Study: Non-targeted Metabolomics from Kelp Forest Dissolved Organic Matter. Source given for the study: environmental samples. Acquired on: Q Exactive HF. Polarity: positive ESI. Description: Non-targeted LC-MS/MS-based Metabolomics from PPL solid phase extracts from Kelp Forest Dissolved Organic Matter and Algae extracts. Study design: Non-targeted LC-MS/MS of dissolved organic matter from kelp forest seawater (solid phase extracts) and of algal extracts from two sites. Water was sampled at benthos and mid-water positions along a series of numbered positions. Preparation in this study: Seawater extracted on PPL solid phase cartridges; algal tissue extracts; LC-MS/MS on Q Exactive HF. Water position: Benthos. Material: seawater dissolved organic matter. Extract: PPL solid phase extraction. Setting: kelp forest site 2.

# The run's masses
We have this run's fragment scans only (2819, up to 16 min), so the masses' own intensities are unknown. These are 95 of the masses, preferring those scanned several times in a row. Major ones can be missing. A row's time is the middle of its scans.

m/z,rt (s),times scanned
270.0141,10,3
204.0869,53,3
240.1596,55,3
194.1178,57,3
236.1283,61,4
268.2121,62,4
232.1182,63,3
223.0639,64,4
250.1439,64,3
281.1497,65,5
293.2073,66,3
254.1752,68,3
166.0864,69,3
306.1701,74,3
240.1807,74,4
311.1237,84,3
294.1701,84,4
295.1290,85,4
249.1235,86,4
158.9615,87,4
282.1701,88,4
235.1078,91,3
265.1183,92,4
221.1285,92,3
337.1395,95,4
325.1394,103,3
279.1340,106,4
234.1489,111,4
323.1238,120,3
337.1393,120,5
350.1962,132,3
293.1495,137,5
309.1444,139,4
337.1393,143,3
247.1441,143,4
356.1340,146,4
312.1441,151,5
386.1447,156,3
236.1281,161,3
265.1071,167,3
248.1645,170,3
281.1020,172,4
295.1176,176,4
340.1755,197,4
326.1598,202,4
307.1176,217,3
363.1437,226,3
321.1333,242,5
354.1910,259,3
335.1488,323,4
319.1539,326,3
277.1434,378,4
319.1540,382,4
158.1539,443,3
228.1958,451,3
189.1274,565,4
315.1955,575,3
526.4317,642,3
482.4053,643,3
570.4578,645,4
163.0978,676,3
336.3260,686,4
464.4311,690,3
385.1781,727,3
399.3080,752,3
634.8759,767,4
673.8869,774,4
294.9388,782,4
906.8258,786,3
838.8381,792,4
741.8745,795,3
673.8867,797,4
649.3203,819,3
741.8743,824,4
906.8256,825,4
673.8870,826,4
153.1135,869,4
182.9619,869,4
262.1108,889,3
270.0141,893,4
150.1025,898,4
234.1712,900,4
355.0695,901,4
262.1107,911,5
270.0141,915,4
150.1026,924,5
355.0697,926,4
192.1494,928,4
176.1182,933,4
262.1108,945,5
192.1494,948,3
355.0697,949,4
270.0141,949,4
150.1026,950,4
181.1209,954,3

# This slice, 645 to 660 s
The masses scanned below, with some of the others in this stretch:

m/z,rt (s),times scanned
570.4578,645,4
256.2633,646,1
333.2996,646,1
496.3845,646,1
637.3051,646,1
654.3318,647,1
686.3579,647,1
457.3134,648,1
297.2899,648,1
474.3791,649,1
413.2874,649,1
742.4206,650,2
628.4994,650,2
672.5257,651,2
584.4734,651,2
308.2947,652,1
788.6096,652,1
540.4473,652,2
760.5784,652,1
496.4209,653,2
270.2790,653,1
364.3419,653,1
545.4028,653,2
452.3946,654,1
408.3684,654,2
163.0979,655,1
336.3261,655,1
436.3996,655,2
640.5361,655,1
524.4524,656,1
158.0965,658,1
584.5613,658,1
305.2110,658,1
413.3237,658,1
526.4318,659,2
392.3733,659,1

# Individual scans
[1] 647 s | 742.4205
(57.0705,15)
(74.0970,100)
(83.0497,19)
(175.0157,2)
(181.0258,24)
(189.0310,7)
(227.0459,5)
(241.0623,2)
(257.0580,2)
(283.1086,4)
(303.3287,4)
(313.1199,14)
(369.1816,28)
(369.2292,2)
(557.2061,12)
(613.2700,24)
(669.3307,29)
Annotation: Fragments with one fitting formula: 83.0497 C5H7O+, 74.0970 C4H12N+.

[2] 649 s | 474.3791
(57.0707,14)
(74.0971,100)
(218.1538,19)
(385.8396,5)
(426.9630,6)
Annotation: Candidate ion formulas, none certain: C26H52NO6+, score 0.39. Fragments with one fitting formula: 74.0971 C4H12N+.

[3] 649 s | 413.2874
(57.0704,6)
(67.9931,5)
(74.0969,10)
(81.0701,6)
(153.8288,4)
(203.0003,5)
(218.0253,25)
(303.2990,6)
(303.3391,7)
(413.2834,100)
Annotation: Fragments with one fitting formula: 81.0701 C6H9+, 74.0969 C4H12N+, 57.0704 C4H9+.

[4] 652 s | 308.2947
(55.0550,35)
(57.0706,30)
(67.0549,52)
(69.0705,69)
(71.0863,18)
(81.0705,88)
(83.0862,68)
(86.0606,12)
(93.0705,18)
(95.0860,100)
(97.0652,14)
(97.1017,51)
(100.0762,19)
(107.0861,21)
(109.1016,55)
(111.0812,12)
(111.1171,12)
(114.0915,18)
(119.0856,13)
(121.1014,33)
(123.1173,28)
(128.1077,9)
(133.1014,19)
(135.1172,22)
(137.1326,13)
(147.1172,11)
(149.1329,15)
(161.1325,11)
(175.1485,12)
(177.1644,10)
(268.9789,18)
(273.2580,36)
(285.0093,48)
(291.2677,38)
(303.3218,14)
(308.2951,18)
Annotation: Likely formula C20H37NO ([M+H]+, ion C20H38NO+).

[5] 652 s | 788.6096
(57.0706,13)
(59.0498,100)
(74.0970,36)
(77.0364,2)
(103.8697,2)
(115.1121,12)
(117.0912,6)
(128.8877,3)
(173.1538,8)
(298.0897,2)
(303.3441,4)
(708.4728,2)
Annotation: Tentative composition C40H86NO13+.

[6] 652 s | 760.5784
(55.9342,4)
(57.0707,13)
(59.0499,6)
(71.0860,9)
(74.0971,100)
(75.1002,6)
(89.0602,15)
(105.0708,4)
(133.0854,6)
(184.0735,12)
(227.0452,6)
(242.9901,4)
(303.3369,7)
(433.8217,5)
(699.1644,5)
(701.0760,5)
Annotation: Tentative composition C38H82NO13+. This scan alone may not settle the call.

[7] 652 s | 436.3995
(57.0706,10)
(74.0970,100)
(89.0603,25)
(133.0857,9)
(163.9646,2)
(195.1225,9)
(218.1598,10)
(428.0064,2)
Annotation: Tentative composition C24H54NO5+. Likely class: Organooxygen compounds.

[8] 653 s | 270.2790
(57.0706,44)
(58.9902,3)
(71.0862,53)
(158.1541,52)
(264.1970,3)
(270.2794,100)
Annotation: Likely formula C17H35NO ([M+H]+, ion C17H36NO+).
Ranked candidates for C17H35NO [M+H]+: 0.28 N,N-bis(2-ethylhexyl)formamide, CCCCC(CC)CN(C=O)CC(CC)CCCC | 0.06 N,N-dioctylformamide, CCCCCCCCN(C=O)CCCCCCCC | 0.04 N-octylnonanamide, CCCCCCCCNC(=O)CCCCCCCC | 0.62 not listed

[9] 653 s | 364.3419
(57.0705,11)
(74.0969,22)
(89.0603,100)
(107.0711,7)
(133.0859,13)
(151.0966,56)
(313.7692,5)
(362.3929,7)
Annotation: Tentative composition C20H46NO4+.

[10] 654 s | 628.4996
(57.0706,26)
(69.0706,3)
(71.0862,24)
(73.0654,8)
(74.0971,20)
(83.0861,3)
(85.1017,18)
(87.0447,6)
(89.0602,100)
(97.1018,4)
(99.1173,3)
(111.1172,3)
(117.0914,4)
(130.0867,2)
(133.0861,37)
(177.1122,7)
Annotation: The ion is C32H70NO10+.

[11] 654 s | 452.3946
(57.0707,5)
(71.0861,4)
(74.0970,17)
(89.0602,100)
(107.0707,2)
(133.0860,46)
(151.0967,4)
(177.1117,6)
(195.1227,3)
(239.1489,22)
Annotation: [M+NH4]+ of C24H50O6; probably CCCCCCCCCCCCCCOCCOCCOCCOCCOCCO or a near isomer.

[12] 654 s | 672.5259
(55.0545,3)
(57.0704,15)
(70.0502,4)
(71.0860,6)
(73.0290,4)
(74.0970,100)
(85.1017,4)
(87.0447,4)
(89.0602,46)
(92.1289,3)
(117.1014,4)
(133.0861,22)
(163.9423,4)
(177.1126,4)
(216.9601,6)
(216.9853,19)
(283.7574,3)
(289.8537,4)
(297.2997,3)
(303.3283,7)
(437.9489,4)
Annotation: Tentative composition C34H74NO11+.

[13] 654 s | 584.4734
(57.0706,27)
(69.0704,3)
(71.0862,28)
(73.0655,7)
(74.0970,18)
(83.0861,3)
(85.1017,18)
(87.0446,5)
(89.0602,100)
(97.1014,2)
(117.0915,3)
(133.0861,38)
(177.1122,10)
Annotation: [M+NH4]+ of C30H62O9; a weak lead is CCCCCCCCCCCCCCOCCOCCOCCOCCOCCOCCOCCOCCO or something close to it.

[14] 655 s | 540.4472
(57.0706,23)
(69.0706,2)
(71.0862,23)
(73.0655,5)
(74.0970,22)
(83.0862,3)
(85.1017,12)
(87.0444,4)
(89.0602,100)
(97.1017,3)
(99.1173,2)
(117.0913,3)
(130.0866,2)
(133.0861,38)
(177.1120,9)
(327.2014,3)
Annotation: The ion is C28H62NO8+.

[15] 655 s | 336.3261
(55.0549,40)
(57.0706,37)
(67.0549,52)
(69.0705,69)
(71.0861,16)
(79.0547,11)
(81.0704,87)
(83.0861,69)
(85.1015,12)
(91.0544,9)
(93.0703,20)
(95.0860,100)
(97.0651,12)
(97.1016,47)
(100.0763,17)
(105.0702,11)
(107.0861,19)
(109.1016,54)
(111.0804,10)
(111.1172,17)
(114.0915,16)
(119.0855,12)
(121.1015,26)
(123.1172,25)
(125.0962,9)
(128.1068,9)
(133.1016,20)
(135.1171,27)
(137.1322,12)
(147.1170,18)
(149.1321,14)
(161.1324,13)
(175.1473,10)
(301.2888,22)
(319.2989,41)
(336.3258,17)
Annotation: A weak lead: FA 22:2 amide, C22H41NO, [M+H]+.

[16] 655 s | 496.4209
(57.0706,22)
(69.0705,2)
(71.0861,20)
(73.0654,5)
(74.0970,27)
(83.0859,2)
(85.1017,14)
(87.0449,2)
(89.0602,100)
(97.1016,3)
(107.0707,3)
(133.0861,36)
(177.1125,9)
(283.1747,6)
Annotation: The ion is C26H58NO7+. Likely class: Organooxygen compounds.

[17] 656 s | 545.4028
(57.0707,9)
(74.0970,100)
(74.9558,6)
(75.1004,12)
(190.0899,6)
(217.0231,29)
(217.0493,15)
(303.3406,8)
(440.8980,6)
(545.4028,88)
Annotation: The ion is C28H58NaO8+. Another ion of the same compound would help confirm this. Some main peaks are unassigned, so the spectrum may be mixed.

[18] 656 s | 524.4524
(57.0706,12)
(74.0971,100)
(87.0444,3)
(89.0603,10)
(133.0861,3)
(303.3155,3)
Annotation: Tentative composition C28H62NO7+. This scan alone may not settle the call.

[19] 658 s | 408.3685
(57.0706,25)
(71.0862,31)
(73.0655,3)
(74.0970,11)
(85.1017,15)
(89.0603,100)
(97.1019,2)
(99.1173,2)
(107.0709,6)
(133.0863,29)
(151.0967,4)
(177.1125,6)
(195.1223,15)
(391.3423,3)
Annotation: [M+NH4]+ of C22H46O5; a weak lead is 2-[2-[2-(2-tetradecoxyethoxy)ethoxy]ethoxy]ethanol, CCCCCCCCCCCCCCOCCOCCOCCOCCO or something close to it.

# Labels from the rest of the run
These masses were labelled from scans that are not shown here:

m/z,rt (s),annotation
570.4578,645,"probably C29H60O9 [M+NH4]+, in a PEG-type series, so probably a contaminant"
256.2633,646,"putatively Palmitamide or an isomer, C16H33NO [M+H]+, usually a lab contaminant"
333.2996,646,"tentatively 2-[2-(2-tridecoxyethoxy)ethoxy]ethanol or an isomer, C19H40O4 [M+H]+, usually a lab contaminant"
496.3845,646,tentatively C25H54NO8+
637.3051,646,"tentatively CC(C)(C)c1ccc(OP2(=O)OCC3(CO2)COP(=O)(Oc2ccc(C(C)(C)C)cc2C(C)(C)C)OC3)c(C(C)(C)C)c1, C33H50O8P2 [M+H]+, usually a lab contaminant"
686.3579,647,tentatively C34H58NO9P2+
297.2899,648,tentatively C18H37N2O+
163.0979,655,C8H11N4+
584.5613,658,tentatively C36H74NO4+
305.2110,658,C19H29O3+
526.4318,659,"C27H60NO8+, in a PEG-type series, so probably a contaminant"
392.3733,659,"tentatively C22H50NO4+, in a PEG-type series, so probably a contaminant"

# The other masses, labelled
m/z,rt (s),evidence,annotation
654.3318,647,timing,"probably [M+NH4]+ of the molecule that gives 637.3051 (C33H50O8P2), usually a lab contaminant"
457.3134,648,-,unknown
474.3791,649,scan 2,unknown
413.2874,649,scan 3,unknown
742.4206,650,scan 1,unknown
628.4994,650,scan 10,"C32H70NO10+, in a PEG-type series, so probably a contaminant"
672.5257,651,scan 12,"tentatively C34H74NO11+, in a PEG-type series, so probably a contaminant"
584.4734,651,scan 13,"tentatively CCCCCCCCCCCCCCOCCOCCOCCOCCOCCOCCOCCOCCO or an isomer, C30H62O9 [M+NH4]+, usually a lab contaminant"
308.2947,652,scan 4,probably C20H37NO [M+H]+
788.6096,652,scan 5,"tentatively C40H86NO13+, in a PEG-type series, so probably a contaminant"
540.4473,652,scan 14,"C28H62NO8+, in a PEG-type series, so probably a contaminant"
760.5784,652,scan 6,tentatively C38H82NO13+
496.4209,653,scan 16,"C26H58NO7+, in a PEG-type series, so probably a contaminant"
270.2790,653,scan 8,probably C17H35NO [M+H]+
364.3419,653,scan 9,"tentatively C20H46NO4+, in a PEG-type series, so probably a contaminant"
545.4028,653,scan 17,probably C28H58NaO8+ (the spectrum may be mixed)
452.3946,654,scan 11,"likely CCCCCCCCCCCCCCOCCOCCOCCOCCOCCO or an isomer, C24H50O6 [M+NH4]+, usually a lab contaminant"
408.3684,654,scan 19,"tentatively 2-[2-[2-(2-tetradecoxyethoxy)ethoxy]ethoxy]ethanol or an isomer, C22H46O5 [M+NH4]+, usually a lab contaminant"
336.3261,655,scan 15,"tentatively FA 22:2 amide, C22H41NO [M+H]+, usually a lab contaminant"
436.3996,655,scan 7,"tentatively C24H54NO5+, in a PEG-type series, so probably a contaminant"
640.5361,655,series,"likely an ethoxylated polymer, one of a series with steps of C2H4O"
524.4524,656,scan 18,"tentatively C28H62NO7+, in a PEG-type series, so probably a contaminant"
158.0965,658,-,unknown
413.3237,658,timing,"probably [M+Na]+ of the molecule that gives 408.3684 (C22H46O5), usually a lab contaminant"

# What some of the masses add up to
- At 646 s, 2 masses probably come from one molecule, tentatively CC(C)(C)c1ccc(OP2(=O)OCC3(CO2)COP(=O)(Oc2ccc(C(C)(C)C)cc2C(C)(C)C)OC3)c(C(C)(C)C)c1 (C33H50O8P2), usually a lab contaminant: 637.3051 [M+H]+ and 654.3318 [M+NH4]+.
- At 654 s, 2 masses probably come from one molecule, tentatively 2-[2-[2-(2-tetradecoxyethoxy)ethoxy]ethoxy]ethanol or an isomer (C22H46O5), usually a lab contaminant: 408.3684 [M+NH4]+ and 413.3237 [M+Na]+.